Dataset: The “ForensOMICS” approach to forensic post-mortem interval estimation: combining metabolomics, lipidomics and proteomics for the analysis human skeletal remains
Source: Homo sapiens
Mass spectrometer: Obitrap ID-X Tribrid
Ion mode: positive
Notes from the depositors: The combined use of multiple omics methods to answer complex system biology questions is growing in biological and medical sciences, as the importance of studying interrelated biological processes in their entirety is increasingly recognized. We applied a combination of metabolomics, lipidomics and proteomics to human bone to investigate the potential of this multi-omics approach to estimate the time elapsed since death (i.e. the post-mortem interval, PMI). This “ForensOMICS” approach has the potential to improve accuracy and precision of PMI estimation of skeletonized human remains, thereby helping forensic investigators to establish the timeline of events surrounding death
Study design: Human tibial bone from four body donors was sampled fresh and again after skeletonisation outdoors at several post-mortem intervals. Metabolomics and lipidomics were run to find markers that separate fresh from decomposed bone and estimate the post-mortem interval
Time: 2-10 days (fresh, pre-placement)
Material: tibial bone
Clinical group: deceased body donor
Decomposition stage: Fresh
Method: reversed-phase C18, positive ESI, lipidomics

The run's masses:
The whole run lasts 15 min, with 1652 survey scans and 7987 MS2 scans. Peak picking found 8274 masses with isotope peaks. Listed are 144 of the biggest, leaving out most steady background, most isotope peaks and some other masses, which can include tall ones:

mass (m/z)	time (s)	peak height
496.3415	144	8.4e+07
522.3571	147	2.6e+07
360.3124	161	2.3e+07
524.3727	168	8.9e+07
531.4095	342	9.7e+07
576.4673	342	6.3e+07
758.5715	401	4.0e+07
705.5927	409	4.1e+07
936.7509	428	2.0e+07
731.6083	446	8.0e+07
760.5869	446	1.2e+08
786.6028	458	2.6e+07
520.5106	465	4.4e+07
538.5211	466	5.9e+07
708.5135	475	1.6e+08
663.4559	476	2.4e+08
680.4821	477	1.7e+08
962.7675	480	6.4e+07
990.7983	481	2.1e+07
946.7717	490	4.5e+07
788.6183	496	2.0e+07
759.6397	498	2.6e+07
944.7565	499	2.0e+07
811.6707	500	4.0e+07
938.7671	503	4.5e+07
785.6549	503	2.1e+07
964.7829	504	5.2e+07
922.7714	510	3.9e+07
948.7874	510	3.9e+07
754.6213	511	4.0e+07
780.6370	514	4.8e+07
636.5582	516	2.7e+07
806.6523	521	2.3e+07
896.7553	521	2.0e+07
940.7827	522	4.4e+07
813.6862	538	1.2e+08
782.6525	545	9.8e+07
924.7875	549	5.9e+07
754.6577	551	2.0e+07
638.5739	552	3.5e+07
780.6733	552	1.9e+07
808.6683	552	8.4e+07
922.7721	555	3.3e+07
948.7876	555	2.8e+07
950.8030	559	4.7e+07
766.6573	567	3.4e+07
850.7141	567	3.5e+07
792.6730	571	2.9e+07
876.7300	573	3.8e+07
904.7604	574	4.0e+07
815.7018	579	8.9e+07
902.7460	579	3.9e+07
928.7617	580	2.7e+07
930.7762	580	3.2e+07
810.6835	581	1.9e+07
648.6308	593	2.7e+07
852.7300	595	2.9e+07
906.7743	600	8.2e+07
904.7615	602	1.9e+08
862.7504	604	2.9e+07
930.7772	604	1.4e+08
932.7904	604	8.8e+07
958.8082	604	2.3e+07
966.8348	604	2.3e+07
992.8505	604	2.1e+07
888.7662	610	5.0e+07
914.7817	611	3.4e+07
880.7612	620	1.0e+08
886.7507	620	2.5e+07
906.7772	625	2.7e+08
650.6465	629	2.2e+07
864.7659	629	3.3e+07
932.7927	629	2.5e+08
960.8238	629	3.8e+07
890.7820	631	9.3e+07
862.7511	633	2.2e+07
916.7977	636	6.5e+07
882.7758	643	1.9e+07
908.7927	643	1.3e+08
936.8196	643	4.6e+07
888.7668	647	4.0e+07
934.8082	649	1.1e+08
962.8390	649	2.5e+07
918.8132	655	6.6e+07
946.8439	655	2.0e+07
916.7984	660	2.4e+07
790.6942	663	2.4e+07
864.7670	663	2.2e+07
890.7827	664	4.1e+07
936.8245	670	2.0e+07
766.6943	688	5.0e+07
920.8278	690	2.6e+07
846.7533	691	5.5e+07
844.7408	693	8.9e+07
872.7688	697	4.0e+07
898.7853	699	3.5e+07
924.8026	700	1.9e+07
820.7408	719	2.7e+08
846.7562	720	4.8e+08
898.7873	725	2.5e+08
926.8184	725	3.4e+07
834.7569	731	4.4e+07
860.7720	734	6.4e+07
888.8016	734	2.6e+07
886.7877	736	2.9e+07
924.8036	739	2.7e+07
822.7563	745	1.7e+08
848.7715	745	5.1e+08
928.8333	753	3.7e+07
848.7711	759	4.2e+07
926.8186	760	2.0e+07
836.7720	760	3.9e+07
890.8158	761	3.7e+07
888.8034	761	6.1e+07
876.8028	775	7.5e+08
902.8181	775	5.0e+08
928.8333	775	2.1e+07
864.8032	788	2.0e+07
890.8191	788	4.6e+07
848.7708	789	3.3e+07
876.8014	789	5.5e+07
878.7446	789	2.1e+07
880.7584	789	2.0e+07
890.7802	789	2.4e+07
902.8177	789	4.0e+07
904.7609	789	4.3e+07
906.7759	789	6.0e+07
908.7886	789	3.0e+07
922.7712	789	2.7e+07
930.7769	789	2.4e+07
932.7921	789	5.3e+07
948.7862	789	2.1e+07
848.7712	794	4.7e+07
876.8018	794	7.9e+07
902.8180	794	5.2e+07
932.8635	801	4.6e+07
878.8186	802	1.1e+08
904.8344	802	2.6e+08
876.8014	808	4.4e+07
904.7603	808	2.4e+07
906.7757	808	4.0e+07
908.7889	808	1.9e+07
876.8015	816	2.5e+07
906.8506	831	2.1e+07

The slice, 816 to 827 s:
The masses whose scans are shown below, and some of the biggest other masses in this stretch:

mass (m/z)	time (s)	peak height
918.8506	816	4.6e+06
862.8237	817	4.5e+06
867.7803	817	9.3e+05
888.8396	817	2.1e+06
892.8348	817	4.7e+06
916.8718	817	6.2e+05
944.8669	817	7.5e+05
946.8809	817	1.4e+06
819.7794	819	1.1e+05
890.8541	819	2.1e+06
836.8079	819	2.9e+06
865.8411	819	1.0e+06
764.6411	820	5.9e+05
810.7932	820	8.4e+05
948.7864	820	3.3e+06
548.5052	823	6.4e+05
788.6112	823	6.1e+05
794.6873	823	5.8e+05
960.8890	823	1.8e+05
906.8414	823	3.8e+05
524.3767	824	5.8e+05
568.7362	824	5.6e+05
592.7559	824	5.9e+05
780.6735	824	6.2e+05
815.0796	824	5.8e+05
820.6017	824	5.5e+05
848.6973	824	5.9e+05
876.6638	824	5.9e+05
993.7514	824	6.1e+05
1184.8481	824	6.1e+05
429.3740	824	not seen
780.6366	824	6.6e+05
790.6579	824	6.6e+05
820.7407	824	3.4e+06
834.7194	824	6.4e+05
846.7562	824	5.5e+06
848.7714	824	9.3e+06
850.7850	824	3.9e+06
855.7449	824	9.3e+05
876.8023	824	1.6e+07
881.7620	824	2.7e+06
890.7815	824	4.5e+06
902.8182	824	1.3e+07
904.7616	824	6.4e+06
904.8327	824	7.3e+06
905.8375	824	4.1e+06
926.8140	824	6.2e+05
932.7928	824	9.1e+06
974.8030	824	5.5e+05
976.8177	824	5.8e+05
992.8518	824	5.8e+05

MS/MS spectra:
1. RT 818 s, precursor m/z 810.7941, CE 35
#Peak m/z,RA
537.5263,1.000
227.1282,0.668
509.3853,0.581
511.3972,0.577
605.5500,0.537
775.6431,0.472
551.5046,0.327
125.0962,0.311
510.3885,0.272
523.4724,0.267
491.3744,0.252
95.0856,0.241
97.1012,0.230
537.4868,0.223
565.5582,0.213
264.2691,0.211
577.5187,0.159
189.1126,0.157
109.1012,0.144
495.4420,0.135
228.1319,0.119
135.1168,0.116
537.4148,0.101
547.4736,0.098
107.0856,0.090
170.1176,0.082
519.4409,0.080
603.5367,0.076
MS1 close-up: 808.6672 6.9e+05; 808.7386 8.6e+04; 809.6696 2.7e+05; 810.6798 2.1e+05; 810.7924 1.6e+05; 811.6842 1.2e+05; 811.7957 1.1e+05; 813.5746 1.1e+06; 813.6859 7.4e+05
Best ion formula, uncertain: C51H104NO5+. Some main peaks are unassigned, so the spectrum may be mixed. The spectrum may be mixed.

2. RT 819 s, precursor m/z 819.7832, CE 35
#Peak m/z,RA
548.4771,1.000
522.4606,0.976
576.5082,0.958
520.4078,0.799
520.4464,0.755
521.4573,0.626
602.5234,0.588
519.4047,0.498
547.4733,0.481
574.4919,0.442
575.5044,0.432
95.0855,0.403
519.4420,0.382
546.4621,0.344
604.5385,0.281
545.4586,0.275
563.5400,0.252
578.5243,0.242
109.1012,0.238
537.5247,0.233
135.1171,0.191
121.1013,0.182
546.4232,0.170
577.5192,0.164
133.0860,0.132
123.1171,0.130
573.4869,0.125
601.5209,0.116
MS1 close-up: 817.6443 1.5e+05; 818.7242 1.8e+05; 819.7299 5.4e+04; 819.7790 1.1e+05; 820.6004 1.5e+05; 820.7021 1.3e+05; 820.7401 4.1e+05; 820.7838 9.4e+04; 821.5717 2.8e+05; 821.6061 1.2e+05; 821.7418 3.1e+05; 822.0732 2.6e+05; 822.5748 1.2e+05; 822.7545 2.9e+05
Best ion formula, uncertain: C53H103O5+.

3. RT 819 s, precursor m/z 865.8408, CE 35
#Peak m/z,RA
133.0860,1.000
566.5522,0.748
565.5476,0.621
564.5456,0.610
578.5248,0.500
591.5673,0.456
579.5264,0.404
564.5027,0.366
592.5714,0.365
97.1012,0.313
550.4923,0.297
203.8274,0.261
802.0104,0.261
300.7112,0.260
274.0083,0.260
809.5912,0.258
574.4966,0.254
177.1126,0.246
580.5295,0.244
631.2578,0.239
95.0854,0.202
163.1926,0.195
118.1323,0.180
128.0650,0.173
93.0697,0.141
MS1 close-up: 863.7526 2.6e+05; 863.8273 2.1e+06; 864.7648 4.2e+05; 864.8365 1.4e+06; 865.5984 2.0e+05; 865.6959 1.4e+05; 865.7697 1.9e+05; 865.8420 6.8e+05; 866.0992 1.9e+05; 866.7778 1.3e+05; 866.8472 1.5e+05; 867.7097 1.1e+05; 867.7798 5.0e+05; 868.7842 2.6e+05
Best ion formula, uncertain: C55H110NO5+. The selected precursor is its M+1 isotope peak. The spectrum may be mixed.

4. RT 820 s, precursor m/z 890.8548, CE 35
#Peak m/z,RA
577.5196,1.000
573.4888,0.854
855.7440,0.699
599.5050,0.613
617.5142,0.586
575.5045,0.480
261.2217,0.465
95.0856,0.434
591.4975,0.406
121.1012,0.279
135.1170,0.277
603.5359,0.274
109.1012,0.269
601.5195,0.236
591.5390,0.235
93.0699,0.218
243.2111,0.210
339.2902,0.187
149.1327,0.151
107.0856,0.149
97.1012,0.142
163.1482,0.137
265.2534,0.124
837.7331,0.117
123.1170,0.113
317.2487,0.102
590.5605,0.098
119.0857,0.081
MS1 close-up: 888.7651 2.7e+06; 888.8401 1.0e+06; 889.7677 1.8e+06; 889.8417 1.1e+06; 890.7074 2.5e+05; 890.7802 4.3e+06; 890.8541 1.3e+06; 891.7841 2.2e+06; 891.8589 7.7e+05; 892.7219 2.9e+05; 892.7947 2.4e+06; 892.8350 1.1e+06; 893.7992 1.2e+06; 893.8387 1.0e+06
Best ion formula, uncertain: C57H112NO5+. The spectrum may be mixed.

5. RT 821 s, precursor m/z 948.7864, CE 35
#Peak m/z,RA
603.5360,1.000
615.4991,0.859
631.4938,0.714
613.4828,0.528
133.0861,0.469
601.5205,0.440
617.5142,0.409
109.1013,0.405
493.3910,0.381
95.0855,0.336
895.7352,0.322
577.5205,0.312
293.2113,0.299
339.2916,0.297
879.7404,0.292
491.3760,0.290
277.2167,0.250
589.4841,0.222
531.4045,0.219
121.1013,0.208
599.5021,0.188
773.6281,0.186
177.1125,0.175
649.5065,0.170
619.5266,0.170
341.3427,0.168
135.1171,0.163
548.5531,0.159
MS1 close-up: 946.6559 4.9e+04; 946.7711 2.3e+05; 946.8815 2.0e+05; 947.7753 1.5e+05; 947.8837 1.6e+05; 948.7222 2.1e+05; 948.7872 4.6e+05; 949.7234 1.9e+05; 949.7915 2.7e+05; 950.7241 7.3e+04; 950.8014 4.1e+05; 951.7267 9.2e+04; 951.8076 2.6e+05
Best ion formula, uncertain: C57H106NO9+. Estimated probability 0.55.
Fragment ions:
- 895.7352 C57H99O7+ (loss of 2 H2O + NH3)
- 773.6281 C48H85O7+
- 649.5065 C39H69O7+
- 631.4938 C39H67O6+
- 617.5142 C39H69O5+
- 615.4991 C39H67O5+
- 603.5360 C39H71O4+
- 601.5205 C39H69O4+
- 599.5021 C39H67O4+
- 589.4841 C37H65O5+
- 577.5205 C37H69O4+
- 531.4045 C33H55O5+
- 493.3910 C30H53O5+
- 491.3760 C33H49NO2+•
- 341.3427 C22H45O2+
- 339.2916 C24H37N+•
- 293.2113 C18H29O3+
- 277.2167 C18H29O2+
- 109.1013 C8H13+
- 95.0855 C7H11+

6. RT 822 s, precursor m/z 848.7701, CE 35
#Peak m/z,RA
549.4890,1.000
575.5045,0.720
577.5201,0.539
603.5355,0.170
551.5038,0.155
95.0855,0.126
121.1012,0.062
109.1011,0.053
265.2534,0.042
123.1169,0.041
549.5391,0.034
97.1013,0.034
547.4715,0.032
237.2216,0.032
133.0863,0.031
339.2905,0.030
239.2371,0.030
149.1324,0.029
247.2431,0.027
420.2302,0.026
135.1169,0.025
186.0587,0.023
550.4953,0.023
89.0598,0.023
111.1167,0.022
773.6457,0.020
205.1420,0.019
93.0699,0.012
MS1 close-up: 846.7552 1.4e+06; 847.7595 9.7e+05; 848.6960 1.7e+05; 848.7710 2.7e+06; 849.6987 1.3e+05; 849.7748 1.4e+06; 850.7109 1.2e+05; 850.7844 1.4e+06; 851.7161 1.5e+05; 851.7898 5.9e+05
triacylglycerol; TG 50:2; C53H98O6; [M+NH4]+.
Fragment ions:
- 603.5355 C39H71O4+
- 577.5201 C37H69O4+
- 575.5045 C37H67O4+
- 551.5038 C35H67O4+
- 549.4890 C35H65O4+
- 265.2534 C18H33O+
- 123.1169 C9H15+
- 109.1011 C8H13+
- 95.0855 C7H11+

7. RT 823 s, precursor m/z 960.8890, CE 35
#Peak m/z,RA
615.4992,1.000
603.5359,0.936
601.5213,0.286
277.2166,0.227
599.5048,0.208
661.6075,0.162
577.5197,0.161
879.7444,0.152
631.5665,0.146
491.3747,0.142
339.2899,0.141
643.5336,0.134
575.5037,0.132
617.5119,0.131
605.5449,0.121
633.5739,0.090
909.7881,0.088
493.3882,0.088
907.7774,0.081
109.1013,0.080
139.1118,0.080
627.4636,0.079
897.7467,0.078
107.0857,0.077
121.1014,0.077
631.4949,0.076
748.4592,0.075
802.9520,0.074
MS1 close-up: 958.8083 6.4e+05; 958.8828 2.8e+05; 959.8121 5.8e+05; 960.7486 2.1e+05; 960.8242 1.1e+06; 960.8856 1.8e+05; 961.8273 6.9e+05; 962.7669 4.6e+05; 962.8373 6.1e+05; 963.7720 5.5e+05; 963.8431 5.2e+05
The ion is C61H116NO6+. The selected precursor is its M+2 isotope peak. Estimated probability 0.98. The spectrum may be mixed.

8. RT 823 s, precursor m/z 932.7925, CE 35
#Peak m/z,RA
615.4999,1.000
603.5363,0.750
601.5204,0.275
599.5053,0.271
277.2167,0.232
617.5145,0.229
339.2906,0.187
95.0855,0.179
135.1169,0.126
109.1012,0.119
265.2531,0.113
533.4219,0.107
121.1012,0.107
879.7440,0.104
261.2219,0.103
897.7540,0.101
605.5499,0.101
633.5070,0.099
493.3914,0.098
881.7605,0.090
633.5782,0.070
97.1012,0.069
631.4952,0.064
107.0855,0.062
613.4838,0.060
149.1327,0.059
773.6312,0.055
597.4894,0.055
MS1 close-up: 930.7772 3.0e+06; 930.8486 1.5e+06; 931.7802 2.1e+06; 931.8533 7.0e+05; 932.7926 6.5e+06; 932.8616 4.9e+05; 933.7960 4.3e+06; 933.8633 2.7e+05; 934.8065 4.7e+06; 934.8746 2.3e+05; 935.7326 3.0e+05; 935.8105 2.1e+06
Likely formula C57H102O8 ([M+NH4]+, ion C57H106NO8+). Estimated probability 0.94. Class: Glycerolipids.
Fragment ions:
- 897.7540 C57H101O7+ (loss of H2O + NH3)
- 879.7440 C57H99O6+ (loss of 2 H2O + NH3)
- 773.6312 C48H85O7+
- 633.5070 C39H69O6+
- 631.4952 C39H67O6+
- 617.5145 C39H69O5+
- 615.4999 C39H67O5+
- 605.5499 C39H73O4+
- 603.5363 C39H71O4+
- 601.5204 C39H69O4+
- 599.5053 C39H67O4+
- 533.4219 C33H57O5+
- 339.2906 C21H39O3+
- 277.2167 C18H29O2+
- 265.2531 C18H33O+
- 261.2219 C18H29O+
- 149.1327 C11H17+
- 109.1012 C8H13+
- 107.0855 C8H11+
- 97.1012 C7H13+
- 95.0855 C7H11+

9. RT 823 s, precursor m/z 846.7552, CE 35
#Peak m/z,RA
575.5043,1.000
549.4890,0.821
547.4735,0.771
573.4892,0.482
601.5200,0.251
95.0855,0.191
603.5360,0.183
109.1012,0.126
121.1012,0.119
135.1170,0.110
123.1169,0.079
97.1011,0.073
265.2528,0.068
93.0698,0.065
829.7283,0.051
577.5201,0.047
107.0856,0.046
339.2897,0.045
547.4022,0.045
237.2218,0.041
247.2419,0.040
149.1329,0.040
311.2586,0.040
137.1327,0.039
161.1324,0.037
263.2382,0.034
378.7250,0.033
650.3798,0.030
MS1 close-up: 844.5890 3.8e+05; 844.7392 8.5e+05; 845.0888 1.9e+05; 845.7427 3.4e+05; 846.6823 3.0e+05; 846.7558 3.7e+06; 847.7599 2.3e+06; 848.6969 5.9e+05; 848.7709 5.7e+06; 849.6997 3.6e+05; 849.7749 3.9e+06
Lipid: TG 50:3 (C53H96O6, [M+NH4]+). Sum composition; the individual chains are not resolved.
Fragment ions:
- 829.7283 C53H97O6+ (loss of NH3)
- 603.5360 C39H71O4+
- 601.5200 C39H69O4+
- 577.5201 C37H69O4+
- 575.5043 C37H67O4+
- 573.4892 C37H65O4+
- 549.4890 C35H65O4+
- 547.4735 C35H63O4+
- 339.2897 C21H39O3+
- 265.2528 C18H33O+
- 247.2419 C18H31+
- 237.2218 C16H29O+
- 123.1169 C9H15+
- 109.1012 C8H13+
- 107.0856 C8H11+
- 97.1011 C7H13+
- 95.0855 C7H11+
- 93.0698 C7H9+

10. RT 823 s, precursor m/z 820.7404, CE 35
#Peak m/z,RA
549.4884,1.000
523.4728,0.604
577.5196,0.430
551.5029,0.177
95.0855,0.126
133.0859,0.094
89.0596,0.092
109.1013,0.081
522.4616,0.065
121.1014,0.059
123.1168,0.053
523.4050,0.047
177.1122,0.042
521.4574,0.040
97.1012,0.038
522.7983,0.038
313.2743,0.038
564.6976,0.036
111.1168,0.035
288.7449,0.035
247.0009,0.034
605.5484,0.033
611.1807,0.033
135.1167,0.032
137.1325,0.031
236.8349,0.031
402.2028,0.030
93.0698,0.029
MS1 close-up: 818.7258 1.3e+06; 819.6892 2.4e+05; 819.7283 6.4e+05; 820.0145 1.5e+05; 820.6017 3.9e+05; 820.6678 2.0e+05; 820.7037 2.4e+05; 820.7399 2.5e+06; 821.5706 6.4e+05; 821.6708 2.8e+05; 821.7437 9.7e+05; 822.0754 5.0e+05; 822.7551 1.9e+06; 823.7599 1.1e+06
Best ion formula, uncertain: C51H98NO6+.
Fragment ions:
- 577.5196 C37H69O4+
- 551.5029 C35H67O4+
- 549.4884 C35H65O4+
- 523.4728 C33H63O4+
- 521.4574 C33H61O4+
- 123.1168 C9H15+
- 109.1013 C8H13+
- 95.0855 C7H11+

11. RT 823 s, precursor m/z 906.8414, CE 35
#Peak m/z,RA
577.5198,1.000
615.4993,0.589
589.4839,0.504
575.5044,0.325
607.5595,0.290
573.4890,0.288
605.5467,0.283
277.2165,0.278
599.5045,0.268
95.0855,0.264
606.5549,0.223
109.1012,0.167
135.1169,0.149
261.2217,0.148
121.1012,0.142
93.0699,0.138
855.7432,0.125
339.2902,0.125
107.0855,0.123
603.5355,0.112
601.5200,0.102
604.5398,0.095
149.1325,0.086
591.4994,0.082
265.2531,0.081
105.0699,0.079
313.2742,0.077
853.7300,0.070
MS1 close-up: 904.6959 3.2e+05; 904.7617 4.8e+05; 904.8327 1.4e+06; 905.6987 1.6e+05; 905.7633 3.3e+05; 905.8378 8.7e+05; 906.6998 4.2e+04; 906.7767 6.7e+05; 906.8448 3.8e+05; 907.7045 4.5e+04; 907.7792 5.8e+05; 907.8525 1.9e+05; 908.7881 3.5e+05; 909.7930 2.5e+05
Best ion formula, uncertain: C57H110NO6+. The spectrum may be mixed.

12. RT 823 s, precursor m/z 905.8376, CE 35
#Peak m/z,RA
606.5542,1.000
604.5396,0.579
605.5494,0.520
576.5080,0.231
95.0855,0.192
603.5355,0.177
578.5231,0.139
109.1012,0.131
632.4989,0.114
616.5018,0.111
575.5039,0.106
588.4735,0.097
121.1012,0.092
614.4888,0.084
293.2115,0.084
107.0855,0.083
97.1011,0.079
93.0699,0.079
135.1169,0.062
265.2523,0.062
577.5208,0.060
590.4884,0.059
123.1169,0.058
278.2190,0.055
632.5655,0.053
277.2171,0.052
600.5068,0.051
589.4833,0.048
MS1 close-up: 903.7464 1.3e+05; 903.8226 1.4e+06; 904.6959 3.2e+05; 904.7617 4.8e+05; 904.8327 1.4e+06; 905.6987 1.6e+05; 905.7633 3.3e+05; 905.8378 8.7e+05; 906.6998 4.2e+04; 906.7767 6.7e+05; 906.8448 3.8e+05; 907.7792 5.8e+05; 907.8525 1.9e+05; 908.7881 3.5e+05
The ion is C57H110NO6+. The selected precursor is its M+1 isotope peak.

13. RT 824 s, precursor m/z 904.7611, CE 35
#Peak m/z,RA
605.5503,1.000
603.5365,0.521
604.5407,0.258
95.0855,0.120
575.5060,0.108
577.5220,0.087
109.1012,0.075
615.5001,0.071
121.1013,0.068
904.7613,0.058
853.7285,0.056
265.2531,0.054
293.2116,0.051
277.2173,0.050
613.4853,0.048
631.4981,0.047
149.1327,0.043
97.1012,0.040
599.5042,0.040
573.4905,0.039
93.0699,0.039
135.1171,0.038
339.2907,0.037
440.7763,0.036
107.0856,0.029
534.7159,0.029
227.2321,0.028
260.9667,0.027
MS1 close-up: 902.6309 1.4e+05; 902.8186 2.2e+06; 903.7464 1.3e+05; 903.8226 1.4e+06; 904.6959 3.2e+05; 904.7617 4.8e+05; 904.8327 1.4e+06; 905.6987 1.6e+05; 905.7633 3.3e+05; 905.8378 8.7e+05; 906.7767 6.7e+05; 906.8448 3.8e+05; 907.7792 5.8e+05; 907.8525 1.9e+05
Best ion formula, uncertain: C55H102NO8+. Estimated probability 0.56. The spectrum may be mixed.
Fragment ions:
- 904.7613 C55H102NO8+ precursor
- 615.5001 C39H67O5+
- 605.5503 C39H73O4+
- 603.5365 C39H71O4+
- 599.5042 C39H67O4+
- 577.5220 C37H69O4+
- 575.5060 C37H67O4+
- 293.2116 C18H29O3+
- 277.2173 C18H29O2+
- 265.2531 C18H33O+
- 149.1327 C11H17+
- 109.1012 C8H13+
- 97.1012 C7H13+
- 95.0855 C7H11+

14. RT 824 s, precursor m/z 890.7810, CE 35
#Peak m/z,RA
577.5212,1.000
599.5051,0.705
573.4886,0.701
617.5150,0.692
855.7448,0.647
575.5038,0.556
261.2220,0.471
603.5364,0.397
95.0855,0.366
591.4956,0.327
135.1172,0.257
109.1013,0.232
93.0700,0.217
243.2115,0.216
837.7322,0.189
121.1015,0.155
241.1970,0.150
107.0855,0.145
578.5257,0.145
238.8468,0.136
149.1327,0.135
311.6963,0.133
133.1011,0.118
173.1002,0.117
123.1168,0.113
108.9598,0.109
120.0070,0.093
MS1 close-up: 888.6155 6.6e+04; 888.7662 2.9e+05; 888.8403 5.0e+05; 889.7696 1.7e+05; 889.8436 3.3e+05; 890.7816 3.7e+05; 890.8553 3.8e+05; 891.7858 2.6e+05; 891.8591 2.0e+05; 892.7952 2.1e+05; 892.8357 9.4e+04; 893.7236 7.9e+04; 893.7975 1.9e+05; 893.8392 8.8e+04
Likely formula C55H100O7 ([M+NH4]+, ion C55H104NO7+). Estimated probability 0.92. Class: Glycerolipids. The spectrum may be mixed.
Fragment ions:
- 855.7448 C55H99O6+ (loss of H2O + NH3)
- 837.7322 C55H97O5+ (loss of 2 H2O + NH3)
- 617.5150 C39H69O5+
- 603.5364 C39H71O4+
- 577.5212 C37H69O4+
- 575.5038 C37H67O4+
- 573.4886 C37H65O4+
- 261.2220 C18H29O+
- 243.2115 C18H27+
- 149.1327 C11H17+
- 133.1011 C10H13+
- 123.1168 C9H15+
- 109.1013 C8H13+
- 107.0855 C8H11+
- 95.0855 C7H11+
- 93.0700 C7H9+

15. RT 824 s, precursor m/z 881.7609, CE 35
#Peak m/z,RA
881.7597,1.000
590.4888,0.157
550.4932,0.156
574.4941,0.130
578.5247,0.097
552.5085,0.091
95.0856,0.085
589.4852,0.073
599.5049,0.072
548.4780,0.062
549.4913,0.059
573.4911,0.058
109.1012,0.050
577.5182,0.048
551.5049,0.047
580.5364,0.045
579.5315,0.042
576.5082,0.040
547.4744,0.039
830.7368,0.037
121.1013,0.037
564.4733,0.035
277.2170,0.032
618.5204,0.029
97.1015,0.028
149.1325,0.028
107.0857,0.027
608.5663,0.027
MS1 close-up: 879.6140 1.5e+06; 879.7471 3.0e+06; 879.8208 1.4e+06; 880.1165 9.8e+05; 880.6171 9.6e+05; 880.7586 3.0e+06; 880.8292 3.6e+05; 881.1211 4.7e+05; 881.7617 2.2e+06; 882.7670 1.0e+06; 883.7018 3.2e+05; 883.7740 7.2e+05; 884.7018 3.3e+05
Best ion formula, uncertain: C57H101O6+. This scan alone may not settle the call. Estimated probability 0.71.
Fragment ions:
- 881.7597 C57H101O6+ precursor
- 830.7368 C53H98O6+•
- 618.5204 C39H70O5+•
- 599.5049 C39H67O4+
- 590.4888 C37H66O5+•
- 589.4852 C37H65O5+
- 577.5182 C37H69O4+
- 574.4941 C37H66O4+•
- 564.4733 C35H64O5+•
- 551.5049 C35H67O4+
- 548.4780 C35H64O4+•
- 547.4744 C35H63O4+
- 277.2170 C18H29O2+
- 149.1325 C11H17+
- 109.1012 C8H13+
- 107.0857 C8H11+
- 97.1015 C7H13+
- 95.0856 C7H11+

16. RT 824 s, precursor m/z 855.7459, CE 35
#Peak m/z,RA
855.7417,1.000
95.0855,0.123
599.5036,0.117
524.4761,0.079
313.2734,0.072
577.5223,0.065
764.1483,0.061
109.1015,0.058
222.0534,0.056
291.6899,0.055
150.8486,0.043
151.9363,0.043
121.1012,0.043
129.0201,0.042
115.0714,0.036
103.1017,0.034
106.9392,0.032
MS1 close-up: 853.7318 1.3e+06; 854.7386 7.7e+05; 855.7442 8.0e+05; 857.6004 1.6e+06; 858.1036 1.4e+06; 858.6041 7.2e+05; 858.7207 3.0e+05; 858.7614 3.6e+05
Best ion formula, uncertain: C55H99O6+.

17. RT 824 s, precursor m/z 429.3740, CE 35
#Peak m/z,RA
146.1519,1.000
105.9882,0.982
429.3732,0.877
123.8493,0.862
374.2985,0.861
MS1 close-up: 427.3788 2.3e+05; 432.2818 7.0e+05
Best ion formula, uncertain: C29H49O2+. This scan alone may not settle the call.

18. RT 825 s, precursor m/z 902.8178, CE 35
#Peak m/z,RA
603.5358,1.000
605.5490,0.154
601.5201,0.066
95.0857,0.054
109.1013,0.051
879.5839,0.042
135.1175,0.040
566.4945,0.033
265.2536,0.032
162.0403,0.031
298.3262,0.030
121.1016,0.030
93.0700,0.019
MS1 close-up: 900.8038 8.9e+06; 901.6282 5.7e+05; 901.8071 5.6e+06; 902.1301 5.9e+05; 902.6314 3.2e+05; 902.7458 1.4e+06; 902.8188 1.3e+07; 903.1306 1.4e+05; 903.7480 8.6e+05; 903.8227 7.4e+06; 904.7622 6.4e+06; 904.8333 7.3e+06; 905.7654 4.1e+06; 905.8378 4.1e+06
triacylglycerol; TG 54:3; C57H104O6; [M+NH4]+. Only the total of carbons and double bonds is known.
Fragment ions:
- 605.5490 C39H73O4+
- 603.5358 C39H71O4+
- 601.5201 C39H69O4+
- 109.1013 C8H13+
- 95.0857 C7H11+

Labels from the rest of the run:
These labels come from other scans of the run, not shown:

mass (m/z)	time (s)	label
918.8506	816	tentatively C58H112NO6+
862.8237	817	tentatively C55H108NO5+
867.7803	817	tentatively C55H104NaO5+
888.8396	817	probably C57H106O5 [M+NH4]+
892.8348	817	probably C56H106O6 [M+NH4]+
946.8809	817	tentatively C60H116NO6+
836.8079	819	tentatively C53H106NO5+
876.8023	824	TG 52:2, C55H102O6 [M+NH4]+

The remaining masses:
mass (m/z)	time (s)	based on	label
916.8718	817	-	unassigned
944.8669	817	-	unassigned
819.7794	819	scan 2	tentatively C53H103O5+
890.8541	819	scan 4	tentatively C57H112NO5+ (the spectrum may be mixed)
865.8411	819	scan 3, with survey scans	probably an isotope peak of 864.8356
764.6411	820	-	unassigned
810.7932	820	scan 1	tentatively C51H104NO5+ (the spectrum may be mixed)
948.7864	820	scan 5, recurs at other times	tentatively C57H106NO9+ (perhaps background, or a peak's tail)
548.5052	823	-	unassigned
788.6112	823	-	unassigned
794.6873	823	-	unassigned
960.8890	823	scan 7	perhaps an isotope peak of C61H116NO6+
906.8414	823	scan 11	perhaps an isotope peak of C57H110NO6+
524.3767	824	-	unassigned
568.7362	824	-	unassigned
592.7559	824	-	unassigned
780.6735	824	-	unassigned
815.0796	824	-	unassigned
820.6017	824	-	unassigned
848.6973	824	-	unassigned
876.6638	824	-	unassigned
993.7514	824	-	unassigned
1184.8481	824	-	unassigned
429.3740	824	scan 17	tentatively C29H49O2+ (not in the survey scan, so doubtful)
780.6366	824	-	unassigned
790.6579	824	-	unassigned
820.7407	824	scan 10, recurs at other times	tentatively C51H98NO6+ (perhaps background, or a peak's tail)
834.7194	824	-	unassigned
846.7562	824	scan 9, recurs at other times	TG 50:3, C53H96O6 [M+NH4]+ (perhaps background, or a peak's tail)
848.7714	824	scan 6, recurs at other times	TG 50:2, C53H98O6 [M+NH4]+ (perhaps background, or a peak's tail)
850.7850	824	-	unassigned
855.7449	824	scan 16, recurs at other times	tentatively C55H99O6+ (perhaps background, or a peak's tail)
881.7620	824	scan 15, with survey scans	probably an isotope peak of 880.7588, and not the ion that its scan alone suggests
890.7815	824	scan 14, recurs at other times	probably C55H100O7 [M+NH4]+ (the spectrum may be mixed) (perhaps background, or a peak's tail)
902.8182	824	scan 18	TG 54:3, C57H104O6 [M+NH4]+
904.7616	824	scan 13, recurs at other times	tentatively C55H102NO8+ (the spectrum may be mixed) (perhaps background, or a peak's tail)
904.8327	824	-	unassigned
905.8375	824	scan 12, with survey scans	probably an isotope peak of 904.8327
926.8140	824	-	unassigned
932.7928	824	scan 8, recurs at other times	probably C57H102O8 [M+NH4]+ (perhaps background, or a peak's tail)
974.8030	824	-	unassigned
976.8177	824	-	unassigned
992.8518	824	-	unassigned